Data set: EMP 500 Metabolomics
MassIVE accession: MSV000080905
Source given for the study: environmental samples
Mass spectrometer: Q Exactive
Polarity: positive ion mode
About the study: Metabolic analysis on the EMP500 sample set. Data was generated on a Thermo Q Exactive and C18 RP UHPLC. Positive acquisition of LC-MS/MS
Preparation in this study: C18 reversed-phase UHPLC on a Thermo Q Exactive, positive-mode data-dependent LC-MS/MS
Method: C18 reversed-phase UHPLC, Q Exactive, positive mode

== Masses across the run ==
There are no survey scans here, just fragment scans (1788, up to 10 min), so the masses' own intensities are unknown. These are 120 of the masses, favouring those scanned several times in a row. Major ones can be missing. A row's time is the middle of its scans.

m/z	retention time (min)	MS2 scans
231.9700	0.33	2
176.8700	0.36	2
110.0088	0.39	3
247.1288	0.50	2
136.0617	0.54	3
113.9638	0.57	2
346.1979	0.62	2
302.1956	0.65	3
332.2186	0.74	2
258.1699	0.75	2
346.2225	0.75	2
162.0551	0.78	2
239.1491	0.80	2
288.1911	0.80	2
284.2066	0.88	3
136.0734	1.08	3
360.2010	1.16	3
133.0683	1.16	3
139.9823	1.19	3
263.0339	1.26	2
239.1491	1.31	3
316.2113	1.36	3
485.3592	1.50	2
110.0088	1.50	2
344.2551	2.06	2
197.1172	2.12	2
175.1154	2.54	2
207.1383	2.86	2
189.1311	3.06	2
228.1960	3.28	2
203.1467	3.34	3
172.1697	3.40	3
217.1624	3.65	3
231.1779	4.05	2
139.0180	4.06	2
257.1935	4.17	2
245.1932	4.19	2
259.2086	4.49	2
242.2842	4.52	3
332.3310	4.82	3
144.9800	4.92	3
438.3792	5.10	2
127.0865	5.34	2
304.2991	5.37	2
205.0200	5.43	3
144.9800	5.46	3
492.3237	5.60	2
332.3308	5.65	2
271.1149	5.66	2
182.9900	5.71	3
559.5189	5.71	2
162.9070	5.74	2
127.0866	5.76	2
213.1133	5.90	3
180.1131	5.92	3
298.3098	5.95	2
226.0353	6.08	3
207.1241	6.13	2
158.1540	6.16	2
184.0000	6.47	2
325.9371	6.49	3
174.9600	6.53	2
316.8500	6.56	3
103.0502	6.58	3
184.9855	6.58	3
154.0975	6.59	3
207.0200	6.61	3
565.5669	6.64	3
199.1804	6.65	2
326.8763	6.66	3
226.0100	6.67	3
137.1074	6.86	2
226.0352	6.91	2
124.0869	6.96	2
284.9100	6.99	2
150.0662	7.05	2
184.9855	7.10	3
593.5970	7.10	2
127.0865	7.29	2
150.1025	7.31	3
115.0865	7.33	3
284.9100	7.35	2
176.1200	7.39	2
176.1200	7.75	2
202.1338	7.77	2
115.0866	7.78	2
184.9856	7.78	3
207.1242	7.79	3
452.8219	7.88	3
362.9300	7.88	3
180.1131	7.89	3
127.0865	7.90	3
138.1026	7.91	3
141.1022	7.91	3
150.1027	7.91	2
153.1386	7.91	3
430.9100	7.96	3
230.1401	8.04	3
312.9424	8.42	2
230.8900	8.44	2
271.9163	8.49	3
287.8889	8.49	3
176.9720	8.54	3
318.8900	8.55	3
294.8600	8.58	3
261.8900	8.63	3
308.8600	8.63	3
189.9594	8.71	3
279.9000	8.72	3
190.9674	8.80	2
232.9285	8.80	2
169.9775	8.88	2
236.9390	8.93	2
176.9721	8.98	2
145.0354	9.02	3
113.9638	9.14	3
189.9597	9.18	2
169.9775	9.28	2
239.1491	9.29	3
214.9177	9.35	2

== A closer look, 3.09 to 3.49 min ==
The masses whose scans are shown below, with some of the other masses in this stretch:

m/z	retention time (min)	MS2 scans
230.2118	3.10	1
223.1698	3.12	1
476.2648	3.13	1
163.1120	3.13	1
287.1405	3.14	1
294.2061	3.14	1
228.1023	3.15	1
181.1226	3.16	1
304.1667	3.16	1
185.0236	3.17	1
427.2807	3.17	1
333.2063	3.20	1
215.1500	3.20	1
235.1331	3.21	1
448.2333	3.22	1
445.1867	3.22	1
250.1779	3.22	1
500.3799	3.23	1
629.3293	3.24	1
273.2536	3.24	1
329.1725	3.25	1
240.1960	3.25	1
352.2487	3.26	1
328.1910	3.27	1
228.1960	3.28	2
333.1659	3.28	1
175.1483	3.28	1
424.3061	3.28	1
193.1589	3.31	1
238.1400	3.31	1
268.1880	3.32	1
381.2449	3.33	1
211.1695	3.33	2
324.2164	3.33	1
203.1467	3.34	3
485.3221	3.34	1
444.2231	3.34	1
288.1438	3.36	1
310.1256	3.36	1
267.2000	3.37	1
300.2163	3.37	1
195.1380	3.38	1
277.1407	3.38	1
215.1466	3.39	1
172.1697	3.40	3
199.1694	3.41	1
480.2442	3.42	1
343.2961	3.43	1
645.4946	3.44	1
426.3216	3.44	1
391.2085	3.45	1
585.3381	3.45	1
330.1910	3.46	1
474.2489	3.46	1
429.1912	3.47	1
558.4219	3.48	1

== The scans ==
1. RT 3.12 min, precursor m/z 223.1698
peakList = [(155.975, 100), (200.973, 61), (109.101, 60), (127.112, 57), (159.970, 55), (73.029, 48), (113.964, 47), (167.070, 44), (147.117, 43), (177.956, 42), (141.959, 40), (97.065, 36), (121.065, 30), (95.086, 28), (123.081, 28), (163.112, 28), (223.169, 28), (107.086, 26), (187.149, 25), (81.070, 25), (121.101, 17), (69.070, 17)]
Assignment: C14H23O2+; most likely C14H22O2 as [M+H]+. No structure assigned.
Peak formulas, by exact mass: 223.169: precursor; 187.149: C14H19+ loss of 2 H2O; 163.112: C11H15O+ loss of C3H8O; 147.117: C11H15+ loss of C3H8O2; 127.112: C8H15O+ loss of C6H8O; 123.081: C8H11O+ loss of C6H12O; 121.101: C9H13+ loss of C5H10O2; 121.065: C8H9O+ loss of C6H14O; 109.101: C8H13+ loss of C6H10O2; 107.086: C8H11+ loss of C6H12O2; 97.065: C6H9O+ loss of C8H14O; 95.086: C7H11+ loss of C7H12O2; 81.070: C6H9+ loss of C8H14O2; 73.029: C3H5O2+ loss of C11H18; 69.070: C5H9+ loss of C9H14O2

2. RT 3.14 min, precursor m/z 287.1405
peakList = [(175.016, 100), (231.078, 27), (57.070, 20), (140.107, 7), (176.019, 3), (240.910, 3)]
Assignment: C14H24O4P+; most likely C14H23O4P as [M+H]+. No structure assigned.
Peak formulas, by exact mass: 231.078: C10H16O4P+ loss of C4H8; 175.016: C6H8O4P+ loss of C8H16; 57.070: C4H9+

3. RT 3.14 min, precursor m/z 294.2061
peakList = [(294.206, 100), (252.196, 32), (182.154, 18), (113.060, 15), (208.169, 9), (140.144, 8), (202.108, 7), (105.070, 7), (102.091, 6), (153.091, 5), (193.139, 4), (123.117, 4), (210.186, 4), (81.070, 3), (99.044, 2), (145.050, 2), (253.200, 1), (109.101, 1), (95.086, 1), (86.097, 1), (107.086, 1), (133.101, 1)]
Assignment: Ion formula C17H28NO3+; adduct and structure open.
Peak formulas, by exact mass: 294.206: precursor; 252.196: C15H26NO2+ loss of C2H2O; 210.186: C13H24NO+ loss of C4H4O2; 208.169: C13H22NO+ loss of C4H6O2; 182.154: C11H20NO+ loss of C6H8O2; 153.091: C9H13O2+ loss of C8H15NO; 140.144: C9H18N+ loss of C8H10O3; 123.117: C9H15+ loss of C8H13NO3; 113.060: C6H9O2+ loss of C11H19NO; 109.101: C8H13+ loss of C9H15NO3; 105.070: C8H9+ loss of C9H19NO3; 102.091: C5H12NO+ loss of C12H16O2; 99.044: C5H7O2+ loss of C12H21NO; 95.086: C7H11+ loss of C10H17NO3; 81.070: C6H9+

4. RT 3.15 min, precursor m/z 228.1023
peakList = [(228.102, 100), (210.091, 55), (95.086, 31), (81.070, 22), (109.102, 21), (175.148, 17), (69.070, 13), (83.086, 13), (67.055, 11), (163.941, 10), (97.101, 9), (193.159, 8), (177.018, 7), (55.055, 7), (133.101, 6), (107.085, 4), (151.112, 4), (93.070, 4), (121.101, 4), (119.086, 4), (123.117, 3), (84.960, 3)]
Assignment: Ion formula C14H14NO2+; adduct and structure open.

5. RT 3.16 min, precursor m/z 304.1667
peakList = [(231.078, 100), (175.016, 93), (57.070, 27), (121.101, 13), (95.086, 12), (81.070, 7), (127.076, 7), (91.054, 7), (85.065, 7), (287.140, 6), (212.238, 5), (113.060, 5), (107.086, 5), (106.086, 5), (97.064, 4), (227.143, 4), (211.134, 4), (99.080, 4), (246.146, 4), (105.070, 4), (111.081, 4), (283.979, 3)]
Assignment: Elutes with scan 2, and together they fit one molecule, C14H23O4P, as [M+H]+ there and [M+NH4]+ here. So this ion is probably C14H27NO4P+.
Possible structures for C14H23O4P [M+NH4]+ (probability): dibutyl phenyl phosphate, CCCCOP(=O)(OCCCC)Oc1ccccc1 10%; (2,4-ditert-butylphenyl) dihydrogen phosphate, CC(C)(C)c1ccc(OP(=O)(O)O)c(C(C)(C)C)c1 9%; (3,5-ditert-butylphenyl) dihydrogen phosphate, CC(C)(C)c1cc(OP(=O)(O)O)cc(C(C)(C)C)c1 5%; other 76%
Peak formulas, by exact mass: 287.140: C14H24O4P+ loss of NH3; 231.078: C10H16O4P+ loss of C4H11N; 175.016: C6H8O4P+ loss of C8H19N; 121.101: C9H13+ loss of C5H14NO4P; 107.086: C8H11+ loss of C6H16NO4P; 97.064: C6H9O+; 95.086: C7H11+; 91.054: C7H7+; 85.065: C5H9O+; 81.070: C6H9+; 57.070: C4H9+

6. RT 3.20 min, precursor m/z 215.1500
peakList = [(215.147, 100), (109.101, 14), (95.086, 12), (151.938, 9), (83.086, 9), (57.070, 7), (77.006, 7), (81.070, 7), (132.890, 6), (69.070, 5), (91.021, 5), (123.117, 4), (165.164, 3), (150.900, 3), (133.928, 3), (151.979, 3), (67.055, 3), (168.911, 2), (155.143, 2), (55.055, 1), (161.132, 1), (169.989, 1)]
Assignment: Small ions: 161.132 C12H17+, 155.143 C10H19O+, 123.117 C9H15+, 95.086 C7H11+. Formula: undetermined. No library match.

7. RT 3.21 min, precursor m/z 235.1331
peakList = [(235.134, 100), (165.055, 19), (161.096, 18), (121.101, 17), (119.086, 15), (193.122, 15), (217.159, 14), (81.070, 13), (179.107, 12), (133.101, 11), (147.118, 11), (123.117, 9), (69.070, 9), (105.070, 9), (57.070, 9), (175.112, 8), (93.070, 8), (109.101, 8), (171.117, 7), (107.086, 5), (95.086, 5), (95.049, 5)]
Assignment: Ion formula C14H19O3+; adduct and structure open.
Peak formulas, by exact mass: 235.134: precursor; 193.122: C12H17O2+ loss of C2H2O; 179.107: C11H15O2+ loss of C3H4O; 175.112: C12H15O+ loss of C2H4O2; 171.117: C13H15+ loss of CH2O2 + H2O; 165.055: C9H9O3+ loss of C5H10; 161.096: C11H13O+ loss of C3H6O2; 147.118: C11H15+ loss of C3H4O3; 133.101: C10H13+ loss of C4H6O3; 123.117: C9H15+ loss of C5H4O3; 121.101: C9H13+ loss of C5H6O3; 119.086: C9H11+ loss of C5H8O3; 109.101: C8H13+ loss of C6H6O3; 107.086: C8H11+ loss of C6H8O3; 105.070: C8H9+ loss of C6H10O3; 95.086: C7H11+ loss of C7H8O3; 95.049: C6H7O+ loss of C8H12O2; 93.070: C7H9+ loss of C7H10O3; 81.070: C6H9+ loss of C8H10O3; 69.070: C5H9+ loss of C9H10O3; 57.070: C4H9+ loss of C10H10O3

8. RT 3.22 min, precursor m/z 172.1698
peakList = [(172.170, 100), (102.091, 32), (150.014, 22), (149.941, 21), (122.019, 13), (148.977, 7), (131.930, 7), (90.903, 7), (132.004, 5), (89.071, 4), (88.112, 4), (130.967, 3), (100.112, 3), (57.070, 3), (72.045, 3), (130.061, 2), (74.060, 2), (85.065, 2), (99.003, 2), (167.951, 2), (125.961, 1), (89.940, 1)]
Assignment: C10H22NO+; most likely C10H21NO as [M+H]+. No structure assigned.

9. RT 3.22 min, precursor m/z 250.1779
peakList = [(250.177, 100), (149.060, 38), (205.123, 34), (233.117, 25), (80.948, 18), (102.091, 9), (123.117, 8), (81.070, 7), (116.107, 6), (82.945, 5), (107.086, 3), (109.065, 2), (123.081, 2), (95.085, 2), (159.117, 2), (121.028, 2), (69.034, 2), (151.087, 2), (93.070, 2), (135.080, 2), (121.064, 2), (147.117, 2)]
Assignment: Ion formula C13H25NNaO2+; adduct and structure open. Another ion of the same compound would help confirm this. Much of the strong signal is not assigned to this ion.

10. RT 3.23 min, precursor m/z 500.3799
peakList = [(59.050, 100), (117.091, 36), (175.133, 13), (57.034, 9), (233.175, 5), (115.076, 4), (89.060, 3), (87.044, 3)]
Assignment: [M+NH4]+ of C24H50O9, probably PPG (8), CC(O)COC(C)COC(C)COC(C)COC(C)COC(C)COC(C)COC(C)CO.
Possible structures for C24H50O9 [M+NH4]+ (probability): PPG (8), CC(O)COC(C)COC(C)COC(C)COC(C)COC(C)COC(C)COC(C)CO 72%; CC(O)COC(C)COC(C)COC(C)COCC(C)OCC(C)OCC(C)OCC(C)O 6%; other 22%
Peak formulas, by exact mass: 233.175: C12H25O4+; 175.133: C9H19O3+; 117.091: C6H13O2+; 59.050: C3H7O+; 57.034: C3H5O+

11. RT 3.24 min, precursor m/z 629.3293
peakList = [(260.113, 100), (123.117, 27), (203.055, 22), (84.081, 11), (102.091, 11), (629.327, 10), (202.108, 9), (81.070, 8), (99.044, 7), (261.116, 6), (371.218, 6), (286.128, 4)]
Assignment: Tentative composition C30H49N2O12+.
Peak formulas, by exact mass: 629.327: precursor; 371.218: C18H31N2O6+; 260.113: C11H18NO6+; 203.055: C8H11O6+; 202.108: C9H16NO4+; 123.117: C9H15+; 102.091: C5H12NO+; 99.044: C5H7O2+; 84.081: C5H10N+; 81.070: C6H9+

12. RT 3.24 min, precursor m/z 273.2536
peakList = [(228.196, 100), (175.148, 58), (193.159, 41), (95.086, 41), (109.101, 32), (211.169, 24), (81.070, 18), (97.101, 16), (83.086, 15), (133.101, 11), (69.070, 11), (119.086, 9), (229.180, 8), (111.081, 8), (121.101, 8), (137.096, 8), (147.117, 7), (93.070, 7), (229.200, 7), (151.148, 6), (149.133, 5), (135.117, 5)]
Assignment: Mass differences fit C2H7N to 228.196. Small ions: 151.148 C11H19+, 109.101 C8H13+, 97.101 C7H13+, 95.086 C7H11+, 83.086 C6H11+, 81.070 C6H9+, 69.070 C5H9+. Tentative formulas, best first: C15H33N2O2+, score 0.12. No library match.

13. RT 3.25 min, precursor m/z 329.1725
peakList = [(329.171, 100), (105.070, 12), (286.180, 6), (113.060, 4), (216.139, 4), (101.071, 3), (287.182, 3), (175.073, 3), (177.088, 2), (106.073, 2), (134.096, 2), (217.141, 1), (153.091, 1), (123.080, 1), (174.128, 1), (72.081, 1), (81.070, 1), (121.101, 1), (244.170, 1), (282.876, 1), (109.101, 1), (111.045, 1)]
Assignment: Tentative composition C18H26NaO4+. A better scan would help confirm this.
Peak formulas, by exact mass: 329.171: precursor; 177.088: C9H14NaO2+ loss of C9H12O2; 175.073: C9H12NaO2+ loss of C9H14O2; 153.091: C9H13O2+ loss of C9H13NaO2; 123.080: C8H11O+; 121.101: C9H13+; 113.060: C6H9O2+; 111.045: C6H7O2+; 109.101: C8H13+; 105.070: C8H9+; 81.070: C6H9+

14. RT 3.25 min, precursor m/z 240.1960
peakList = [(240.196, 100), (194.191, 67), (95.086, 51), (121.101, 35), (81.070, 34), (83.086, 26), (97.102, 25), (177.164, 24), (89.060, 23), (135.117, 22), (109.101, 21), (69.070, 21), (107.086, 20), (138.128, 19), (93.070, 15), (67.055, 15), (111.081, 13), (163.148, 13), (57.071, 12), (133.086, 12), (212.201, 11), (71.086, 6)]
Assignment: Ion formula C14H26NO2+; adduct and structure open.
Possible structures (probability): 14-amino-14-oxotetradecanoic acid, NC(=O)CCCCCCCCCCCCC(=O)O as [M+H-H2O]+ (in silico) 11%; azacyclopentadecane-2,15-dione, O=C1CCCCCCCCCCCCC(=O)N1 as [M+H]+ 9%; 13-cyanotridecanoic acid, N#CCCCCCCCCCCCCC(=O)O as [M+H]+ 5%; other 75%
Peak formulas, by exact mass: 240.196: precursor; 212.201: C13H26NO+ loss of CO; 194.191: C13H24N+ loss of CH2O2; 177.164: C13H21+ loss of CH5NO2; 163.148: C12H19+ loss of C2H7NO2; 138.128: C9H16N+ loss of C5H10O2; 135.117: C10H15+ loss of C4H11NO2; 121.101: C9H13+ loss of C5H13NO2; 111.081: C7H11O+ loss of C7H15NO; 109.101: C8H13+ loss of C6H13NO2; 107.086: C8H11+ loss of C6H15NO2; 97.102: C7H13+ loss of C7H13NO2; 95.086: C7H11+ loss of C7H15NO2; 93.070: C7H9+ loss of C7H17NO2; 83.086: C6H11+ loss of C8H15NO2; 81.070: C6H9+ loss of C8H17NO2; 71.086: C5H11+ loss of C9H15NO2; 69.070: C5H9+ loss of C9H17NO2; 67.055: C5H7+ loss of C9H19NO2; 57.071: C4H9+ loss of C10H17NO2

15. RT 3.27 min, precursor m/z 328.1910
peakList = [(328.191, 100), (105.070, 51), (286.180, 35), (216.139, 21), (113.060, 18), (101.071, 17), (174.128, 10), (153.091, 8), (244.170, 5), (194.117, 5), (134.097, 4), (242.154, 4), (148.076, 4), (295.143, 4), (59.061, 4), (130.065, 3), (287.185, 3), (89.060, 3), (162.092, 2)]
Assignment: Ion formula C20H26NO3+; adduct and structure open.
Peak formulas, by exact mass: 328.191: precursor; 286.180: C18H24NO2+ loss of C2H2O; 244.170: C16H22NO+ loss of C4H4O2; 242.154: C16H20NO+ loss of C4H6O2; 216.139: C14H18NO+ loss of C6H8O2; 194.117: C11H16NO2+ loss of C9H10O; 174.128: C12H16N+ loss of C8H10O3; 153.091: C9H13O2+ loss of C11H13NO; 148.076: C9H10NO+ loss of C11H16O2; 134.097: C9H12N+ loss of C11H14O3; 130.065: C9H8N+ loss of C11H18O3; 113.060: C6H9O2+; 105.070: C8H9+

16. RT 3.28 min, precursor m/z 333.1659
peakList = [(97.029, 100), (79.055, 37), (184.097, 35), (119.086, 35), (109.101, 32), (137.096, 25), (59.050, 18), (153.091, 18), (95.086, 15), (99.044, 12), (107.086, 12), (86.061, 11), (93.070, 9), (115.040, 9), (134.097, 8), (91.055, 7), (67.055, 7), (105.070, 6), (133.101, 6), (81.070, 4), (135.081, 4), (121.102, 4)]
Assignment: Tentative composition C17H26NaO5+. Another ion of the same compound would help confirm this.
Peak formulas, by exact mass: 153.091: C9H13O2+ loss of C8H13NaO3; 137.096: C9H13O+ loss of C8H13NaO4; 135.081: C9H11O+ loss of C8H15NaO4; 133.101: C10H13+; 119.086: C9H11+; 115.040: C5H7O3+; 109.101: C8H13+; 107.086: C8H11+; 105.070: C8H9+; 99.044: C5H7O2+; 97.029: C5H5O2+; 95.086: C7H11+; 93.070: C7H9+; 91.055: C7H7+; 81.070: C6H9+; 79.055: C6H7+; 67.055: C5H7+; 59.050: C3H7O+

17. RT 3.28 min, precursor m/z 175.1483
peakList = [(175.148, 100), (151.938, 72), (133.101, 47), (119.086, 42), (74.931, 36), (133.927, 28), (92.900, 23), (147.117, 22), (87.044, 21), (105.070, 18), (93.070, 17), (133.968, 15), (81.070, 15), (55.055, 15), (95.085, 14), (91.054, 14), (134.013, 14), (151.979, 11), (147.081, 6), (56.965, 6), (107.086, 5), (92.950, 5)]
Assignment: Tentative composition C13H19+. May be an in-source fragment.

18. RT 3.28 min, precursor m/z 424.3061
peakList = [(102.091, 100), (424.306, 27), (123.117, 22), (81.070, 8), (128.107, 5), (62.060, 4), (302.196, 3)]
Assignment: Ion formula C24H42NO5+; adduct and structure open.
Peak formulas, by exact mass: 424.306: precursor; 128.107: C7H14NO+; 123.117: C9H15+; 102.091: C5H12NO+; 81.070: C6H9+

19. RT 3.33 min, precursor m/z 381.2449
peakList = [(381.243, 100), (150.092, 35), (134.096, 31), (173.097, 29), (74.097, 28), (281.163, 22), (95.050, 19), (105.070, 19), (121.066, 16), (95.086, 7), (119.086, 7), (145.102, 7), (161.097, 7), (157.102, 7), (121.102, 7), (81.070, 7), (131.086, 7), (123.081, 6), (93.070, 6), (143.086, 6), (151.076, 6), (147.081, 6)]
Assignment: Tentative composition C25H33O3+. A better scan would help confirm this.
Peak formulas, by exact mass: 381.243: precursor; 173.097: C12H13O+; 161.097: C11H13O+; 157.102: C12H13+; 151.076: C9H11O2+; 147.081: C10H11O+; 145.102: C11H13+; 143.086: C11H11+; 131.086: C10H11+; 123.081: C8H11O+; 121.102: C9H13+; 121.066: C8H9O+; 119.086: C9H11+; 105.070: C8H9+; 95.086: C7H11+; 95.050: C6H7O+; 93.070: C7H9+; 81.070: C6H9+

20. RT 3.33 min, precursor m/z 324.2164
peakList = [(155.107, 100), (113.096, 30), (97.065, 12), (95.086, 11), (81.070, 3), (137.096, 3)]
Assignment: C18H30NO4+; most likely C18H26O4 as [M+NH4]+. No structure assigned.
Peak formulas, by exact mass: 155.107: C9H15O2+ loss of C9H15NO2; 113.096: C7H13O+; 97.065: C6H9O+; 95.086: C7H11+

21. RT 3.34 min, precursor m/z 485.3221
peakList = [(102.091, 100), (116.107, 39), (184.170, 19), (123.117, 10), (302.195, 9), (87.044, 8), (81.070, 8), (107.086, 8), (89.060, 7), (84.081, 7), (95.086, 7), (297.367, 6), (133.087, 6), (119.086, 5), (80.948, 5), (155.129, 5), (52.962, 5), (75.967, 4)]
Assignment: Tentative composition C25H45N2O7+. A better scan would help confirm this.
Peak formulas, by exact mass: 302.195: C15H28NO5+ loss of C10H17NO2; 184.170: C11H22NO+; 123.117: C9H15+; 119.086: C9H11+; 116.107: C6H14NO+; 107.086: C8H11+; 102.091: C5H12NO+; 95.086: C7H11+; 87.044: C4H7O2+; 84.081: C5H10N+; 81.070: C6H9+

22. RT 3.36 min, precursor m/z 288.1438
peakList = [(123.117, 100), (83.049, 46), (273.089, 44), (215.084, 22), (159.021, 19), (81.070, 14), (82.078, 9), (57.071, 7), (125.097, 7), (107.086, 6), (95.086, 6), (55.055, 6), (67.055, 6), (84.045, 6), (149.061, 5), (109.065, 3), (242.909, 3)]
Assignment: Small ions: 125.097 C8H13O+, 123.117 C9H15+, 107.086 C8H11+, 95.086 C7H11+, 84.045 C4H6NO+, 81.070 C6H9+, 67.055 C5H7+, 57.071 C4H9+, 55.055 C4H7+. Formula: undetermined. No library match.

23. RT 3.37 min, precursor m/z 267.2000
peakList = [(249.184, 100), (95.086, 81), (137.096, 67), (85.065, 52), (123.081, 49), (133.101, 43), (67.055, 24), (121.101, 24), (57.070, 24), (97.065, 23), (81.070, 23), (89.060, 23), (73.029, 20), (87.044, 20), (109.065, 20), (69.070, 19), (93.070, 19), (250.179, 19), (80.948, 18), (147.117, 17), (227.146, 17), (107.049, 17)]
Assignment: Small ions: 67.055 C5H7+, 57.070 C4H9+. Formula: undetermined. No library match.

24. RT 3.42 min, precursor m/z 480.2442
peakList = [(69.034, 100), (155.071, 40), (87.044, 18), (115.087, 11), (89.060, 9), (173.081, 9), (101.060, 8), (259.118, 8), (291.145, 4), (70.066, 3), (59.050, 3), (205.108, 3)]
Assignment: C21H38NO11+; most likely C21H34O11 as [M+NH4]+. No structure assigned.
Possible structures for C21H34O11 [M+NH4]+ (probability): COC(=O)CC(C)OC(=O)CC(C)OC(=O)CC(C)OC(=O)CC(C)OC(=O)CC(C)O (in silico) 20%; other 80%
Peak formulas, by exact mass: 259.118: C12H19O6+; 173.081: C8H13O4+; 155.071: C8H11O3+; 101.060: C5H9O2+; 89.060: C4H9O2+; 87.044: C4H7O2+; 69.034: C4H5O+

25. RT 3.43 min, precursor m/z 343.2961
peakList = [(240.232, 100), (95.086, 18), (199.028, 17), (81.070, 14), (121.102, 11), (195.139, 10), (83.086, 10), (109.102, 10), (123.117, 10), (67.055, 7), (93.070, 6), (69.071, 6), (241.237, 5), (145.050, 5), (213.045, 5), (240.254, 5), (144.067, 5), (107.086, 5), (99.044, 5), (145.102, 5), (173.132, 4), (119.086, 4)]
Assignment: Ion formula C19H39N2O3+; adduct and structure open.
Peak formulas, by exact mass: 240.232: C15H30NO+ loss of C4H9NO2; 173.132: C13H17+; 145.102: C11H13+; 123.117: C9H15+; 121.102: C9H13+; 119.086: C9H11+; 109.102: C8H13+; 107.086: C8H11+; 99.044: C5H7O2+; 95.086: C7H11+; 93.070: C7H9+; 83.086: C6H11+; 81.070: C6H9+; 69.071: C5H9+; 67.055: C5H7+

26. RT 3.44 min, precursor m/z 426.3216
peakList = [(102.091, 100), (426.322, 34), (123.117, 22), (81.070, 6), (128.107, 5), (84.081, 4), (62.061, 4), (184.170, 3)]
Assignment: Tentative composition C24H44NO5+.
Peak formulas, by exact mass: 426.322: precursor; 128.107: C7H14NO+; 123.117: C9H15+; 102.091: C5H12NO+; 84.081: C5H10N+; 81.070: C6H9+

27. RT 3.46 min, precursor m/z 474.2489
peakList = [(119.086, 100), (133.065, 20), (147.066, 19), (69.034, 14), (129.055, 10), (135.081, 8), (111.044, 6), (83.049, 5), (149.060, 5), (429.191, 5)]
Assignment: Ion C25H33N5NaO3+; neutral C25H33N5O3, RDBE 12; structure open.
Peak formulas, by exact mass: 429.191: C23H26N4NaO3+ loss of C2H7N; 149.060: C9H9O2+; 135.081: C9H11O+; 133.065: C9H9O+; 129.055: C6H9O3+; 119.086: C9H11+; 111.044: C6H7O2+; 83.049: C5H7O+; 69.034: C4H5O+

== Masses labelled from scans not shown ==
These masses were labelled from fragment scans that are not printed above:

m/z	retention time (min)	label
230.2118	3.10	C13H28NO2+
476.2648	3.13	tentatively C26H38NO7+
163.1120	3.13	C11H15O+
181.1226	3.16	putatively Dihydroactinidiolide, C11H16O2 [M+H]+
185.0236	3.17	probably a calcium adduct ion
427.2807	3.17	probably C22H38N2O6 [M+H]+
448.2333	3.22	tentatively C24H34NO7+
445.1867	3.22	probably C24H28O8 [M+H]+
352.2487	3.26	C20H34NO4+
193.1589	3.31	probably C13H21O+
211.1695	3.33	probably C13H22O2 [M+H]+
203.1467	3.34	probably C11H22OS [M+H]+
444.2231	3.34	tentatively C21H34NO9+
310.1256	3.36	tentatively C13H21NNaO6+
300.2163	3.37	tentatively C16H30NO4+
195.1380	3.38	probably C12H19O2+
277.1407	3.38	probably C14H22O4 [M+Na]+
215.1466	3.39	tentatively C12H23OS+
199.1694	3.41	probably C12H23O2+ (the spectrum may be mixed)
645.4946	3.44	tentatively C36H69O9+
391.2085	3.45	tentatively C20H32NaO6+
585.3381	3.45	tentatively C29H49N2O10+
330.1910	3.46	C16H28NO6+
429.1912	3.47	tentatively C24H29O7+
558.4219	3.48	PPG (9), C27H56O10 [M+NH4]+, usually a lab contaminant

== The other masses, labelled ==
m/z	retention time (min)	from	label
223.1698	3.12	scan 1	probably C14H22O2 [M+H]+
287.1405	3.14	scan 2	probably C14H23O4P [M+H]+
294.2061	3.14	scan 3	C17H28NO3+
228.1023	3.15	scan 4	probably C14H14NO2+
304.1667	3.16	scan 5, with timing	probably [M+NH4]+ of the molecule that gives 287.1405 (C14H23O4P)
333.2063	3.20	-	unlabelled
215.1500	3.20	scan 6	unlabelled
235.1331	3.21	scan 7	C14H19O3+
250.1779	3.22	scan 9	probably C13H25NNaO2+ (the spectrum may be mixed)
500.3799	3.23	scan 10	likely PPG (8), C24H50O9 [M+NH4]+, usually a lab contaminant
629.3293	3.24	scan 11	tentatively C30H49N2O12+
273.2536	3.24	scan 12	unlabelled
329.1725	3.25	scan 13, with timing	probably [M+Na]+ of the molecule that gives 324.2164 (C18H26O4)
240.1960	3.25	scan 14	C14H26NO2+
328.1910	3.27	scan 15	C20H26NO3+
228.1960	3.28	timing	probably [M+NH4]+ of the molecule that gives 211.1695 (C13H22O2)
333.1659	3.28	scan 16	tentatively C17H26NaO5+
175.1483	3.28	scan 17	tentatively C13H19+
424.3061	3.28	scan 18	C24H42NO5+
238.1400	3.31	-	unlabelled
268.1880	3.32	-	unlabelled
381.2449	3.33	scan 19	tentatively C25H33O3+
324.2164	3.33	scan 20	probably C18H26O4 [M+NH4]+
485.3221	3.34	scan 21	tentatively C25H45N2O7+
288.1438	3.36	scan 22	unlabelled
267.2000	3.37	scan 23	unlabelled
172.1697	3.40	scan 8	probably C10H21NO [M+H]+
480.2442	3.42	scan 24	probably C21H34O11 [M+NH4]+
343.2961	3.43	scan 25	C19H39N2O3+
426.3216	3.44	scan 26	tentatively C24H44NO5+
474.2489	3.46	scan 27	C25H33N5NaO3+

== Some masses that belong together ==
- At 3.14 min, 2 masses probably come from one molecule, C14H23O4P: 287.1405 [M+H]+ and 304.1667 [M+NH4]+.
- At 3.33 min, 2 masses probably come from one molecule, C13H22O2: 211.1695 [M+H]+ and 228.1960 [M+NH4]+.
- At 3.33 min, 2 masses probably come from one molecule, C18H26O4: 324.2164 [M+NH4]+ and 329.1725 [M+Na]+.